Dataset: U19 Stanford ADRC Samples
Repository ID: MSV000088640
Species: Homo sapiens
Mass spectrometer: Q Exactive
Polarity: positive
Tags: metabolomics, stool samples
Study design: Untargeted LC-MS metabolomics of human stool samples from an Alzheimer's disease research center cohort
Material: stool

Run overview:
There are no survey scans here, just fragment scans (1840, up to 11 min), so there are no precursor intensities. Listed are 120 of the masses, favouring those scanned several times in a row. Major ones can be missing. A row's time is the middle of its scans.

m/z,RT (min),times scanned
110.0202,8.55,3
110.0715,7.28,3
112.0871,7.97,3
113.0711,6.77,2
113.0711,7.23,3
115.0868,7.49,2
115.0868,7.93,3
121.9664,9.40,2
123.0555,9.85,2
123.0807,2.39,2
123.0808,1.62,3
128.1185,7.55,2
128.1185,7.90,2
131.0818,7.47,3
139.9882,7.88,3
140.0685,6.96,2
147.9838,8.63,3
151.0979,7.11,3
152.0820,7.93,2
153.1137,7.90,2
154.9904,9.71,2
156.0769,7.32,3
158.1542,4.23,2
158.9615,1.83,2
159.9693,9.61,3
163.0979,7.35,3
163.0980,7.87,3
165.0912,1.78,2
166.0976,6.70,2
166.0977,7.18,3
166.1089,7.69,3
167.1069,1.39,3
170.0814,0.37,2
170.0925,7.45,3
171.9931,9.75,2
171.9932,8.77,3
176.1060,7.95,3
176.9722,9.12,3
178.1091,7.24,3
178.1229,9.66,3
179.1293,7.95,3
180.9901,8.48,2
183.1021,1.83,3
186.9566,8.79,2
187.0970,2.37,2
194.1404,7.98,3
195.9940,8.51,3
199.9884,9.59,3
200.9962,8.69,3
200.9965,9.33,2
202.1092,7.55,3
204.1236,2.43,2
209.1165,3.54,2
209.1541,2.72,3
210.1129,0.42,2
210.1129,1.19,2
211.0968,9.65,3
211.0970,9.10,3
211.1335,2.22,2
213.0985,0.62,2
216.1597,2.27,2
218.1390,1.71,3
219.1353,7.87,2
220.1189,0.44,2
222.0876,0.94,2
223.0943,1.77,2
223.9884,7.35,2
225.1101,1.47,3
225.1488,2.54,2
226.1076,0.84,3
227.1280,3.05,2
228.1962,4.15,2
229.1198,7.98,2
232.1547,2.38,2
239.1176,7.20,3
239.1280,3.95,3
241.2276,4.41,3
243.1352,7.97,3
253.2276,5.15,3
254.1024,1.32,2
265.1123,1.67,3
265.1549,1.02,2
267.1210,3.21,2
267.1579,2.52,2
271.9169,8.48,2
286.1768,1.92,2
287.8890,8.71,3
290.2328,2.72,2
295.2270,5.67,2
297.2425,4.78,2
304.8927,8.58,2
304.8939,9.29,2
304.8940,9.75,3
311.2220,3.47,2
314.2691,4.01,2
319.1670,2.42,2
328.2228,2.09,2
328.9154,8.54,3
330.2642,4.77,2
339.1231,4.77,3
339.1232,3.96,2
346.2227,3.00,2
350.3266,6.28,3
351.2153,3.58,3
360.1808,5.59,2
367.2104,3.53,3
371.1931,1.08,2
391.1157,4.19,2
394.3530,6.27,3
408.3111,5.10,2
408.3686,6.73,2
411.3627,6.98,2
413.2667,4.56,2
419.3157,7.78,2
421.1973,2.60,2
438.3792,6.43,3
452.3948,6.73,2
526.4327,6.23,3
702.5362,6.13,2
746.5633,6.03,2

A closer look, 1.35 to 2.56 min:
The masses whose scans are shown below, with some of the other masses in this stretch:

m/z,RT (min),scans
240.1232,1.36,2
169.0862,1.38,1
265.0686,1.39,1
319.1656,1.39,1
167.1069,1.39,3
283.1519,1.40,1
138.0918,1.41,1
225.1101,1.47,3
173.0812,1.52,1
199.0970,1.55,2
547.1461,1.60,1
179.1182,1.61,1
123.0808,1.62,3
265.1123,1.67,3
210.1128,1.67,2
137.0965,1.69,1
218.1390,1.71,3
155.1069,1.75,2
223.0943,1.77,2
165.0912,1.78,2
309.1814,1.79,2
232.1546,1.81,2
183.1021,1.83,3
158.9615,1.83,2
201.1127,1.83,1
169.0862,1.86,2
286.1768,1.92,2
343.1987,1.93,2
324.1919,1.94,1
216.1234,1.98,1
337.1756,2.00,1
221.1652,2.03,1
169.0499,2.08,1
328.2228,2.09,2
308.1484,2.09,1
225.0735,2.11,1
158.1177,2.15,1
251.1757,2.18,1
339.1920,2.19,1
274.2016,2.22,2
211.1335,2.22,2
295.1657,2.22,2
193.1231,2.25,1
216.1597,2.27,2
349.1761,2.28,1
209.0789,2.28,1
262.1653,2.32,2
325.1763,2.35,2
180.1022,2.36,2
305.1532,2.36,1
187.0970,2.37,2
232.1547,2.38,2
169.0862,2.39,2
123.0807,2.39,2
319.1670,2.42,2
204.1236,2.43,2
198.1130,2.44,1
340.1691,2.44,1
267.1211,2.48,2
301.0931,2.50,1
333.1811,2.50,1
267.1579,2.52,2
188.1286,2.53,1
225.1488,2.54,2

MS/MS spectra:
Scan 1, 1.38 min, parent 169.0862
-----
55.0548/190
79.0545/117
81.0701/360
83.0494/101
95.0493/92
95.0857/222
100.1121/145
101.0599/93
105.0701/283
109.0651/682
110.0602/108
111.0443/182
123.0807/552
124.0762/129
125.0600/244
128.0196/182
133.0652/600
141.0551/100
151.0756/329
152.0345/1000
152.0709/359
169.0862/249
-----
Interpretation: C9H13O3+; most likely C9H12O3 as [M+H]+. No structure assigned.
Peaks: 55.0548 C4H7+ | 79.0545 C6H7+ (loss of C3H6O3) | 81.0701 C6H9+ (loss of C3H4O3) | 83.0494 C5H7O+ (loss of C4H6O2) | 95.0493 C6H7O+ (loss of C3H6O2) | 95.0857 C7H11+ (loss of C2H2O3) | 101.0599 C5H9O2+ (loss of C4H4O) | 105.0701 C8H9+ (loss of CH2O2 + H2O) | 109.0651 C7H9O+ (loss of C2H4O2) | 111.0443 C6H7O2+ (loss of C3H6O) | 123.0807 C8H11O+ (loss of CH2O2) | 125.0600 C7H9O2+ (loss of C2H4O) | 133.0652 C9H9O+ (loss of 2 H2O) | 141.0551 C7H9O3+ (loss of C2H4) | 151.0756 C9H11O2+ (loss of H2O) | 169.0862 C9H13O3+ (precursor)

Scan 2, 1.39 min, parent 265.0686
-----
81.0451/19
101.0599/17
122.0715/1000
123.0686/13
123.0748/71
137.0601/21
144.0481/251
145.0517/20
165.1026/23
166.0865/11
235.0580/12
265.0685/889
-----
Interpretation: Ion formula C11H14NaO6+; adduct and structure open. This ion alone may not settle the call.

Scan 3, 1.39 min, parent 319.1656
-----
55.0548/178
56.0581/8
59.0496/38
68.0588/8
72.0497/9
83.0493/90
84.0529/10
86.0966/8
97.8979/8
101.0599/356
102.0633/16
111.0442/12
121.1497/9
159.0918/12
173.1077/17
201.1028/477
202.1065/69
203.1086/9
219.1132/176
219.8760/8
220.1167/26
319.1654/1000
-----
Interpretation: Tentative composition C17H23N2O4+. This ion alone may not settle the call.
Peaks: 55.0548 C4H7+ | 59.0496 C3H7O+ | 83.0493 C5H7O+ | 101.0599 C5H9O2+ | 201.1028 C12H13N2O+ | 219.1132 C12H15N2O2+ | 319.1654 C17H23N2O4+ (precursor)

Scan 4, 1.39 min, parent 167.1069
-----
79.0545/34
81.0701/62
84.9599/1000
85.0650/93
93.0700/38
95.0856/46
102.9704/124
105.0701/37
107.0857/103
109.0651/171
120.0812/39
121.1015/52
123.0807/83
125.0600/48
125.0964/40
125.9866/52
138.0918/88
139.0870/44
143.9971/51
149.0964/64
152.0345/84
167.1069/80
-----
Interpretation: C10H15O2+; most likely C10H14O2 as [M+H]+. No structure assigned. Some main peaks are unassigned, so the spectrum may be mixed.

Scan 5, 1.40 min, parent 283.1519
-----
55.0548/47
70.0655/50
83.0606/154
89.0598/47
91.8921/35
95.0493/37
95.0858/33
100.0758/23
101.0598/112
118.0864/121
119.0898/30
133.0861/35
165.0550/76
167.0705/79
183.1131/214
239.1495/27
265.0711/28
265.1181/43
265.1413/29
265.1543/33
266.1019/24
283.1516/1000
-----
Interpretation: Ranked ion formulas (unconfirmed): C11H19N6O3+, score 0.75. The first would be C11H18N6O3 as [M+H]+. If C11H19N6O3+: assigned product ions: 265.1413 C11H17N6O2+, 183.1131 C9H15N2O2+, 118.0864 C5H12NO2+, 101.0598 C5H9O2+, 100.0758 C5H10NO+, 95.0858 C7H11+, 95.0493 C6H7O+, 83.0606 C4H7N2+, 70.0655 C4H8N+, 55.0548 C4H7+. Precursor loses H2O to 265.1413.

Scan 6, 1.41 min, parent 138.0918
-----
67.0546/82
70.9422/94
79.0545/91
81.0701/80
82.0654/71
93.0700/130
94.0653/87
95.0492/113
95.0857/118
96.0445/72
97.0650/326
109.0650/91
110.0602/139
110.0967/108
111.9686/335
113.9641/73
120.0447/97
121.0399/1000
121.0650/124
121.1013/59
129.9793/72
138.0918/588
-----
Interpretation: Tentative composition C8H12NO+.

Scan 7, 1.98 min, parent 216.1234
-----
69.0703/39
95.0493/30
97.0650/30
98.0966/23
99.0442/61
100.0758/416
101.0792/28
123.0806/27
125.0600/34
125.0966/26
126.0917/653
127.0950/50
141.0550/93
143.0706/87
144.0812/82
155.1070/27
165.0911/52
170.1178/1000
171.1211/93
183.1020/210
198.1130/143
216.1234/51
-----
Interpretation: Ion formula C10H18NO4+; adduct and structure open.
Peaks: 99.0442 C5H7O2+ | 100.0758 C5H10NO+ | 126.0917 C7H12NO+ (loss of C3H6O3) | 141.0550 C7H9O3+ (loss of C3H9NO) | 143.0706 C7H11O3+ (loss of C3H7NO) | 144.0812 C10H10N+ | 170.1178 C9H16NO2+ (loss of CH2O2) | 198.1130 C10H16NO3+ (loss of H2O) | 216.1234 C10H18NO4+ (precursor)

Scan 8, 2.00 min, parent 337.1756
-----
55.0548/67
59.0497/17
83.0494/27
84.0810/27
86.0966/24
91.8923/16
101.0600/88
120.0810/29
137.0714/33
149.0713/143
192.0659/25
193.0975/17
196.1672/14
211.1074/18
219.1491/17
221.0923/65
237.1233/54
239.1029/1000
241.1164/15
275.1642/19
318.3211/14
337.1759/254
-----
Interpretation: Ranked ion formulas (unconfirmed): C17H25N2O5+, score 0.29. Fragments with one fitting formula: 101.0600 C5H9O2+, 55.0548 C4H7+.

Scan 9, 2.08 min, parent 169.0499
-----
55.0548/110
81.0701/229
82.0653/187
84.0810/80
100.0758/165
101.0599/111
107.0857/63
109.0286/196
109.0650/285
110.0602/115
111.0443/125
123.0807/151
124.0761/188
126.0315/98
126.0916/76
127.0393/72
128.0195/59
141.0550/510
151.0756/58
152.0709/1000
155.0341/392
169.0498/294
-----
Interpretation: C8H9O4+; most likely C8H8O4 as [M+H]+. No structure assigned.
Peaks: 55.0548 C4H7+ | 81.0701 C6H9+ (loss of C2O4) | 109.0286 C6H5O2+ (loss of C2H4O2) | 111.0443 C6H7O2+ (loss of C2H2O2) | 127.0393 C6H7O3+ (loss of C2H2O) | 141.0550 C7H9O3+ (loss of CO) | 155.0341 C7H7O4+ (loss of CH2) | 169.0498 C8H9O4+ (precursor)

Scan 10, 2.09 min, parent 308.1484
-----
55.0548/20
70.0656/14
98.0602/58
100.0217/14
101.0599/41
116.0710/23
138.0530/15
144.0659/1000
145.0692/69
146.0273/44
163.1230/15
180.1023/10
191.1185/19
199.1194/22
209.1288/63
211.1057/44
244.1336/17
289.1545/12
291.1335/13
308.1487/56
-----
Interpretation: Fragments with one fitting formula: 144.0659 C6H10NO3+, 98.0602 C5H8NO+.

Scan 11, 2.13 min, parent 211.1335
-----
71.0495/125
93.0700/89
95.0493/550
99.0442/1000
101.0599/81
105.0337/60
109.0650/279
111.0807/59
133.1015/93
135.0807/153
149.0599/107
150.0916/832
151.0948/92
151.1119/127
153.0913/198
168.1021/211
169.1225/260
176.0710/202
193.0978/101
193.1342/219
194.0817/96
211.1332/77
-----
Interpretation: C12H19O3+; most likely C12H18O3 as [M+H]+. No structure assigned.
Peaks: 71.0495 C4H7O+ | 93.0700 C7H9+ | 95.0493 C6H7O+ | 99.0442 C5H7O2+ | 101.0599 C5H9O2+ | 105.0337 C7H5O+ | 109.0650 C7H9O+ | 111.0807 C7H11O+ | 133.1015 C10H13+ (loss of C2H6O3) | 135.0807 C9H11O+ (loss of C3H8O2) | 149.0599 C9H9O2+ | 151.1119 C10H15O+ (loss of C2H4O2) | 153.0913 C9H13O2+ (loss of C3H6O) | 169.1225 C10H17O2+ (loss of C2H2O) | 211.1332 C12H19O3+ (precursor)

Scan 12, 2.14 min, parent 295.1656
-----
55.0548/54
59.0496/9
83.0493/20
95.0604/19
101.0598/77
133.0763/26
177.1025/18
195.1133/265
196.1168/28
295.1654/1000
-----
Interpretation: Ion formula C15H23N2O4+; adduct and structure open.
Peaks: 55.0548 C4H7+ | 83.0493 C5H7O+ | 95.0604 C5H7N2+ | 101.0598 C5H9O2+ | 133.0763 C8H9N2+ | 177.1025 C10H13N2O+ | 195.1133 C10H15N2O2+ | 295.1654 C15H23N2O4+ (precursor)

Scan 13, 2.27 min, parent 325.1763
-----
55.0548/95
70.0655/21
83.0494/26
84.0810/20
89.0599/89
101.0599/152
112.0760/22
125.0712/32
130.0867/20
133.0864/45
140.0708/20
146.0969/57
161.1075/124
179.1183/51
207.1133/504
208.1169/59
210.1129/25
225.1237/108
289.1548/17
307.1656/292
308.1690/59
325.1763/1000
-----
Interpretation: Tentative composition C16H25N2O5+.
Peaks: 55.0548 C4H7+ | 70.0655 C4H8N+ | 83.0494 C5H7O+ | 89.0599 C4H9O2+ | 101.0599 C5H9O2+ | 112.0760 C6H10NO+ | 125.0712 C6H9N2O+ | 133.0864 C6H13O3+ | 146.0969 C10H12N+ | 161.1075 C10H13N2+ | 179.1183 C10H15N2O+ | 207.1133 C11H15N2O2+ | 210.1129 C11H16NO3+ | 225.1237 C11H17N2O3+ | 307.1656 C16H23N2O4+ (loss of H2O) | 325.1763 C16H25N2O5+ (precursor)

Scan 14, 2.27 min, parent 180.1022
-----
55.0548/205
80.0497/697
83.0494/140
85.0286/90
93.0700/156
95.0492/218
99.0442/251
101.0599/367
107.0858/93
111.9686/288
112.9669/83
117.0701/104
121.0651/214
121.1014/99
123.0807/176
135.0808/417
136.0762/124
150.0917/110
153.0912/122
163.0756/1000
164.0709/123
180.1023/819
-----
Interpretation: Ion formula C10H14NO2+; adduct and structure open.
Peaks: 55.0548 C4H7+ | 80.0497 C5H6N+ | 83.0494 C5H7O+ (loss of C5H7NO) | 85.0286 C4H5O2+ (loss of C6H9N) | 93.0700 C7H9+ (loss of C3H5NO2) | 95.0492 C6H7O+ (loss of C4H7NO) | 99.0442 C5H7O2+ (loss of C5H7N) | 101.0599 C5H9O2+ (loss of C5H5N) | 107.0858 C8H11+ (loss of C2H3NO2) | 117.0701 C9H9+ (loss of CH5NO2) | 121.0651 C8H9O+ (loss of C2H5NO) | 121.1014 C9H13+ (loss of CHNO2) | 123.0807 C8H11O+ (loss of C2H3NO) | 135.0808 C9H11O+ (loss of CH3NO) | 136.0762 C8H10NO+ (loss of C2H4O) | 150.0917 C9H12NO+ (loss of CH2O) | 153.0912 C9H13O2+ (loss of HCN) | 163.0756 C10H11O2+ (loss of NH3) | 164.0709 C9H10NO2+ (loss of CH4) | 180.1023 C10H14NO2+ (precursor)

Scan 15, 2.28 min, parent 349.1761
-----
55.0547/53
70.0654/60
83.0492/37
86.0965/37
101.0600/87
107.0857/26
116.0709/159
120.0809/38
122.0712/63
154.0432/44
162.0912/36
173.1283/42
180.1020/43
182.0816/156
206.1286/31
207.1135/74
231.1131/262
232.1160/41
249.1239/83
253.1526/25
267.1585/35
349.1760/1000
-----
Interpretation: C18H25N2O5+; most likely C18H24N2O5 as [M+H]+. No structure assigned.
Ranked candidates for C18H24N2O5 [M+H]+: Enalaprilat, CC(NC(CCc1ccccc1)C(=O)O)C(=O)N1CCCC1C(=O)O, p=0.44 | Funebrine, CC1OC(=O)C(N=Cc2ccc(CO)n2C2C(=O)OC(C)C2C)C1C, p=0.06 | CCCC(=O)NC(Cc1ccc(O)cc1)C(=O)N1CCCC1C(=O)O (in silico), p=0.05 | none of these, p=0.45
Peaks: 55.0547 C4H7+ | 70.0654 C4H8N+ | 83.0492 C5H7O+ | 86.0965 C5H12N+ | 101.0600 C5H9O2+ | 107.0857 C8H11+ | 116.0709 C5H10NO2+ | 120.0809 C8H10N+ | 162.0912 C10H12NO+ | 173.1283 C8H17N2O2+ | 180.1020 C10H14NO2+ | 182.0816 C9H12NO3+ | 207.1135 C11H15N2O2+ | 231.1131 C13H15N2O2+ | 249.1239 C13H17N2O3+ | 349.1760 C18H25N2O5+ (precursor)

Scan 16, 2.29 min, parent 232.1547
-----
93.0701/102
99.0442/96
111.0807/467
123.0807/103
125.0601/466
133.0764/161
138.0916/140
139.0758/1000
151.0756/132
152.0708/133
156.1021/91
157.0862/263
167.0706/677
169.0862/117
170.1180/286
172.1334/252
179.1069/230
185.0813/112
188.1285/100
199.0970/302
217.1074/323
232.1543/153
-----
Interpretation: Ion formula C11H22NO4+; adduct and structure open.
Peaks: 93.0701 C7H9+ | 99.0442 C5H7O2+ | 111.0807 C7H11O+ | 123.0807 C8H11O+ | 125.0601 C7H9O2+ | 139.0758 C8H11O2+ | 151.0756 C9H11O2+ | 152.0708 C8H10NO2+ | 156.1021 C8H14NO2+ (loss of C3H8O2) | 157.0862 C8H13O3+ (loss of C3H9NO) | 169.0862 C9H13O3+ | 170.1180 C9H16NO2+ (loss of C2H6O2) | 172.1334 C9H18NO2+ (loss of C2H4O2) | 179.1069 C11H15O2+ (loss of 2 H2O + NH3) | 188.1285 C9H18NO3+ (loss of C2H4O) | 232.1543 C11H22NO4+ (precursor)

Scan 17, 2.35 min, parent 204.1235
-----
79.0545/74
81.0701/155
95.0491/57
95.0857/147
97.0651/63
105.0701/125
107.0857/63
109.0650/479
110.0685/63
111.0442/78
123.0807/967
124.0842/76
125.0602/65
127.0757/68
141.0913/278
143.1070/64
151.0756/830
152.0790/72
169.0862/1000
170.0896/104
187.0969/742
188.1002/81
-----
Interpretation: Ion formula C9H18NO4+; adduct and structure open.
Peaks: 79.0545 C6H7+ | 81.0701 C6H9+ | 95.0491 C6H7O+ | 95.0857 C7H11+ | 97.0651 C6H9O+ | 105.0701 C8H9+ | 107.0857 C8H11+ | 109.0650 C7H9O+ | 111.0442 C6H7O2+ | 123.0807 C8H11O+ | 125.0602 C7H9O2+ | 127.0757 C7H11O2+ (loss of C2H7NO2) | 141.0913 C8H13O2+ (loss of CH5NO2) | 143.1070 C8H15O2+ (loss of CH3NO2) | 151.0756 C9H11O2+ (loss of 2 H2O + NH3) | 169.0862 C9H13O3+ (loss of H2O + NH3) | 187.0969 C9H15O4+ (loss of NH3)

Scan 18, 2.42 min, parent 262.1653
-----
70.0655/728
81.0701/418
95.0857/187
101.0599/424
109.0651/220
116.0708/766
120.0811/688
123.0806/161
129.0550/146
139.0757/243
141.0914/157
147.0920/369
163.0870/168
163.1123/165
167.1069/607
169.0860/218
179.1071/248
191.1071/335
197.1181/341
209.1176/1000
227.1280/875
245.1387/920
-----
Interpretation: Ion formula C12H24NO5+; adduct and structure open.
Peaks: 81.0701 C6H9+ | 95.0857 C7H11+ | 101.0599 C5H9O2+ | 109.0651 C7H9O+ | 123.0806 C8H11O+ | 129.0550 C6H9O3+ | 139.0757 C8H11O2+ | 141.0914 C8H13O2+ | 163.1123 C11H15O+ | 167.1069 C10H15O2+ | 169.0860 C9H13O3+ | 179.1071 C11H15O2+ | 191.1071 C12H15O2+ | 197.1181 C11H17O3+ | 209.1176 C12H17O3+ (loss of 2 H2O + NH3) | 227.1280 C12H19O4+ (loss of H2O + NH3) | 245.1387 C12H21O5+ (loss of NH3)

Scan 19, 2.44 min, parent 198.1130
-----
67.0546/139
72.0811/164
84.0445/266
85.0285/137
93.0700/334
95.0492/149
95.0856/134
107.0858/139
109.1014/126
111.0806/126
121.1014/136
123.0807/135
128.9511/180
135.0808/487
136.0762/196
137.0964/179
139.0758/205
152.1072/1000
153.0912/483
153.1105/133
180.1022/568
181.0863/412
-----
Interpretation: Ion formula C10H16NO3+; adduct and structure open.
Peaks: 67.0546 C5H7+ | 72.0811 C4H10N+ | 84.0445 C4H6NO+ | 85.0285 C4H5O2+ | 93.0700 C7H9+ | 95.0492 C6H7O+ | 95.0856 C7H11+ | 107.0858 C8H11+ (loss of C2H5NO3) | 109.1014 C8H13+ (loss of C2H3NO3) | 111.0806 C7H11O+ (loss of C3H5NO2) | 121.1014 C9H13+ (loss of CH3NO3) | 123.0807 C8H11O+ (loss of C2H5NO2) | 135.0808 C9H11O+ (loss of CH5NO2) | 136.0762 C8H10NO+ (loss of C2H6O2) | 137.0964 C9H13O+ (loss of CH3NO2) | 139.0758 C8H11O2+ (loss of C2H5NO) | 152.1072 C9H14NO+ (loss of CH2O2) | 153.0912 C9H13O2+ (loss of CH3NO) | 180.1022 C10H14NO2+ (loss of H2O) | 181.0863 C10H13O3+ (loss of NH3)

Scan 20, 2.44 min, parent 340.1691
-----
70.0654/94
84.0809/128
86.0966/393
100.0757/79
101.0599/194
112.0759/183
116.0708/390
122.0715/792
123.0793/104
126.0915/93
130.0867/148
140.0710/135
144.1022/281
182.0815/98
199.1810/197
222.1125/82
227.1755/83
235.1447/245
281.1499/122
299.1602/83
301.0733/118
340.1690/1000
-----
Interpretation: Ranked ion formulas (unconfirmed): C16H26N3O3S+, score 0.55. The first would be C16H25N3O3S as [M+H]+. If C16H26N3O3S+: assigned product ions: 235.1447 C13H19N2O2+, 227.1755 C12H23N2O2+, 222.1125 C12H16NO3+, 199.1810 C11H23N2O+, 182.0815 C9H12NO3+, 144.1022 C7H14NO2+, 140.0710 C7H10NO2+, 130.0867 C6H12NO2+, 126.0915 C7H12NO+, 122.0715 C6H8N3+, 116.0708 C5H10NO2+, 112.0759 C6H10NO+, 101.0599 C5H9O2+, 100.0757 C5H10NO+, 86.0966 C5H12N+, 84.0809 C5H10N+, 70.0654 C4H8N+.

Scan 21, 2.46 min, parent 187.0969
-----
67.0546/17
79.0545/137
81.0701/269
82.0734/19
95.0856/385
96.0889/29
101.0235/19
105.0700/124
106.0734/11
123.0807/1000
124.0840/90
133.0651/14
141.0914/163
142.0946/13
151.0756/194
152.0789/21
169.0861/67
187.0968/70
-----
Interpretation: Ion formula C9H15O4+; adduct and structure open.
Peaks: 79.0545 C6H7+ | 81.0701 C6H9+ | 95.0856 C7H11+ (loss of C2H4O4) | 105.0700 C8H9+ | 123.0807 C8H11O+ (loss of CH2O2 + H2O) | 141.0914 C8H13O2+ (loss of CH2O2) | 151.0756 C9H11O2+ (loss of 2 H2O) | 169.0861 C9H13O3+ (loss of H2O) | 187.0968 C9H15O4+ (precursor)

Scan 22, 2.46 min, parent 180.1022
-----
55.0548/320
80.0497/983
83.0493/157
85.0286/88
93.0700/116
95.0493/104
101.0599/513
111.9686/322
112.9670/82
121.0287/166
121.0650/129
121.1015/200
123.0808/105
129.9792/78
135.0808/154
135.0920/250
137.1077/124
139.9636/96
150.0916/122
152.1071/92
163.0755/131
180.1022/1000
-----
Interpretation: Ion formula C10H14NO2+; adduct and structure open.
Ranked candidates for C10H14NO2 [M]+: carboxybutylpyridinium, O=C(O)CCCC[n+]1ccccc1, p=0.12 | none of these, p=0.88
Peaks: 55.0548 C4H7+ | 80.0497 C5H6N+ | 83.0493 C5H7O+ (loss of C5H7NO) | 85.0286 C4H5O2+ (loss of C6H9N) | 93.0700 C7H9+ (loss of C3H5NO2) | 95.0493 C6H7O+ (loss of C4H7NO) | 101.0599 C5H9O2+ (loss of C5H5N) | 121.0287 C7H5O2+ (loss of C3H9N) | 121.0650 C8H9O+ (loss of C2H5NO) | 121.1015 C9H13+ (loss of CHNO2) | 123.0808 C8H11O+ (loss of C2H3NO) | 135.0808 C9H11O+ (loss of CH3NO) | 150.0916 C9H12NO+ (loss of CH2O) | 152.1071 C9H14NO+ (loss of CO) | 163.0755 C10H11O2+ (loss of NH3) | 180.1022 C10H14NO2+ (precursor)

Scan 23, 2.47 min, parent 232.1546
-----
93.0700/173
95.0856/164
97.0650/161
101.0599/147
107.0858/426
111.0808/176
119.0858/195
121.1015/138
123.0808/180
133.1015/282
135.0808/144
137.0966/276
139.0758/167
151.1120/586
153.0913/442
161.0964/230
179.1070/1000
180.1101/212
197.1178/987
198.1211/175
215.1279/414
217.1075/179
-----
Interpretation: C11H22NO4+; most likely C11H18O4 as [M+NH4]+. No structure assigned.
Peaks: 93.0700 C7H9+ | 95.0856 C7H11+ | 97.0650 C6H9O+ | 101.0599 C5H9O2+ | 107.0858 C8H11+ | 111.0808 C7H11O+ | 119.0858 C9H11+ | 121.1015 C9H13+ | 123.0808 C8H11O+ | 133.1015 C10H13+ | 135.0808 C9H11O+ | 137.0966 C9H13O+ | 139.0758 C8H11O2+ | 151.1120 C10H15O+ | 153.0913 C9H13O2+ | 161.0964 C11H13O+ | 179.1070 C11H15O2+ (loss of 2 H2O + NH3) | 197.1178 C11H17O3+ (loss of H2O + NH3) | 215.1279 C11H19O4+ (loss of NH3)

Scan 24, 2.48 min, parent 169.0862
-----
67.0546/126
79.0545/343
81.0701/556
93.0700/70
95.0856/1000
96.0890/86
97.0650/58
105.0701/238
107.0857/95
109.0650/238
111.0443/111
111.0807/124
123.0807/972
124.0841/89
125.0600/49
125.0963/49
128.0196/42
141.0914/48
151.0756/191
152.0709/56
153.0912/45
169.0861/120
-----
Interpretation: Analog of Terrein (CCCC1CC(=O)C(=O)C1=O); mass difference +14.0157, +CH2. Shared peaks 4, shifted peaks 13. Formula C9H12O3, [M+H]+. Likely change: one more CH2 (methylated form or homolog). Treat the relationship as a lead only.
Peaks: 67.0546 C5H7+ | 79.0545 C6H7+ (loss of C3H6O3) | 81.0701 C6H9+ (loss of C3H4O3) | 93.0700 C7H9+ (loss of C2H4O3) | 95.0856 C7H11+ (loss of C2H2O3) | 97.0650 C6H9O+ (loss of C3H4O2) | 105.0701 C8H9+ (loss of CH2O2 + H2O) | 107.0857 C8H11+ (loss of CH2O3) | 109.0650 C7H9O+ (loss of C2H4O2) | 111.0443 C6H7O2+ (loss of C3H6O) | 111.0807 C7H11O+ (loss of C2H2O2) | 123.0807 C8H11O+ (loss of CH2O2) | 125.0600 C7H9O2+ (loss of C2H4O) | 141.0914 C8H13O2+ (loss of CO) | 151.0756 C9H11O2+ (loss of H2O) | 169.0861 C9H13O3+ (precursor)

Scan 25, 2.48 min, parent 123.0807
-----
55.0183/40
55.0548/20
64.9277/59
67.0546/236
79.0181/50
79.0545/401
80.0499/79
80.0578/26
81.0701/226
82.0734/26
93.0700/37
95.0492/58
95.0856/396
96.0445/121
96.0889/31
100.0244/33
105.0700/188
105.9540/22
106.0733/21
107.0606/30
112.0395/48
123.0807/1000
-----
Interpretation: Ion formula C8H11O+; adduct and structure open.
Peaks: 55.0183 C3H3O+ (loss of C5H8) | 55.0548 C4H7+ (loss of C4H4O) | 67.0546 C5H7+ (loss of C3H4O) | 79.0181 C5H3O+ (loss of C3H8) | 79.0545 C6H7+ (loss of C2H4O) | 81.0701 C6H9+ (loss of C2H2O) | 93.0700 C7H9+ (loss of CH2O) | 95.0492 C6H7O+ (loss of C2H4) | 95.0856 C7H11+ (loss of CO) | 105.0700 C8H9+ (loss of H2O) | 123.0807 C8H11O+ (precursor)

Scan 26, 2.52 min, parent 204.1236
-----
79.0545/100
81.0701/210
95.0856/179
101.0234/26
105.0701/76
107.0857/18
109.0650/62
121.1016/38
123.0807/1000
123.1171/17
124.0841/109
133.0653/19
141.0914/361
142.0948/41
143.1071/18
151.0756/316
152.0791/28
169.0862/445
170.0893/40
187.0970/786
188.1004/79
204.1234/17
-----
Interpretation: C9H18NO4+; most likely C9H14O4 as [M+NH4]+. No structure assigned.
Peaks: 79.0545 C6H7+ | 81.0701 C6H9+ | 95.0856 C7H11+ | 105.0701 C8H9+ | 109.0650 C7H9O+ | 123.0807 C8H11O+ | 141.0914 C8H13O2+ (loss of CH5NO2) | 151.0756 C9H11O2+ (loss of 2 H2O + NH3) | 169.0862 C9H13O3+ (loss of H2O + NH3) | 187.0970 C9H15O4+ (loss of NH3) | 204.1234 C9H18NO4+ (precursor)

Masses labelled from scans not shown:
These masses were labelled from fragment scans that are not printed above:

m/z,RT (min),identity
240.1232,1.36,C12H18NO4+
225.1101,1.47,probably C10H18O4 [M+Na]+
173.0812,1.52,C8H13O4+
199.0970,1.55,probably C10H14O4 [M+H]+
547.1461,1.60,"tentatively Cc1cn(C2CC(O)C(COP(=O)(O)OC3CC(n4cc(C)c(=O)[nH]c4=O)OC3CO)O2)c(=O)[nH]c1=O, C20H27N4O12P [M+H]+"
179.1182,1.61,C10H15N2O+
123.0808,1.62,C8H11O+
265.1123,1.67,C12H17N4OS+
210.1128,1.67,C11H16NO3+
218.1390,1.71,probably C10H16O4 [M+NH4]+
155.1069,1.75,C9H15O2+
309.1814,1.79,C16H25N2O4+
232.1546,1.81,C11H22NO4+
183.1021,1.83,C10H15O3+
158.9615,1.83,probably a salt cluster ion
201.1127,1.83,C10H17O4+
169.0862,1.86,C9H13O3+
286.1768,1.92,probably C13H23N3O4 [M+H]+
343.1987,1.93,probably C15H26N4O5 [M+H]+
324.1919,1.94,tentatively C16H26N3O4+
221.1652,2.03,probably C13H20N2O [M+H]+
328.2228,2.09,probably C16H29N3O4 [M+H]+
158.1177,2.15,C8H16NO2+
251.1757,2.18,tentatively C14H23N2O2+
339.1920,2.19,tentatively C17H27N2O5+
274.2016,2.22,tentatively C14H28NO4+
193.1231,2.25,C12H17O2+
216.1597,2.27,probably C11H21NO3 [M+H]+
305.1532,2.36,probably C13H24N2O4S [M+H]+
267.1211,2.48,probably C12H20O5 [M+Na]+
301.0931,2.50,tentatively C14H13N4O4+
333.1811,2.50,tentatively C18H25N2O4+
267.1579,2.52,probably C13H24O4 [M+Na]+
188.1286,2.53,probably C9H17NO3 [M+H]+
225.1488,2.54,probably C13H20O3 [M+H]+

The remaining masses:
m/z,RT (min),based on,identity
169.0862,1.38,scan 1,probably C9H12O3 [M+H]+
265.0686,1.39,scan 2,probably C11H14NaO6+
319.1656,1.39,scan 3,tentatively C17H23N2O4+
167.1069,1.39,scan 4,probably C10H14O2 [M+H]+ (the spectrum may be mixed)
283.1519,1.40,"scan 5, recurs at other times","no label (perhaps background, or a peak's tail)"
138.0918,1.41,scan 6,tentatively C8H12NO+
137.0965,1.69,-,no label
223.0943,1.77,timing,probably [M+Na]+ of the molecule that gives 218.1390 (C10H16O4)
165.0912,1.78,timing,probably [M+H-2H2O]+ of the molecule that gives 218.1390 (C10H16O4)
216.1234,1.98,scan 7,C10H18NO4+
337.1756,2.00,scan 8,no label
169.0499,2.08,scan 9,probably C8H8O4 [M+H]+
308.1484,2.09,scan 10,no label
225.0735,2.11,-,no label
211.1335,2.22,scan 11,probably C12H18O3 [M+H]+
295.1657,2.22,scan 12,C15H23N2O4+
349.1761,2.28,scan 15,probably C18H24N2O5 [M+H]+
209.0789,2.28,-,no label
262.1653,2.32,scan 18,C12H24NO5+
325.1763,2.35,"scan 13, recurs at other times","tentatively C16H25N2O5+ (perhaps background, or a peak's tail)"
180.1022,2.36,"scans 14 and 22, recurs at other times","C10H14NO2+ (perhaps background, or a peak's tail)"
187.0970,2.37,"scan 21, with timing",probably [M+H]+ of the molecule that gives 204.1236 (C9H14O4)
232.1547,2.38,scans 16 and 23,probably C11H18O4 [M+NH4]+
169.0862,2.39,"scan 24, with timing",probably [M+H-H2O]+ of the molecule that gives 204.1236 (C9H14O4)
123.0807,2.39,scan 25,C8H11O+
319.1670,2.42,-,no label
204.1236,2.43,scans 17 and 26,probably C9H14O4 [M+NH4]+
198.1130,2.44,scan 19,C10H16NO3+
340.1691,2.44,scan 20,no label

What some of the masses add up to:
- At 1.71 min, 3 masses probably come from one molecule, C10H16O4: 218.1390 [M+NH4]+, 223.0943 [M+Na]+ and 165.0912 [M+H-2H2O]+.
- At 2.43 min, 3 masses probably come from one molecule, C9H14O4: 204.1236 [M+NH4]+, 187.0970 [M+H]+ and 169.0862 [M+H-H2O]+.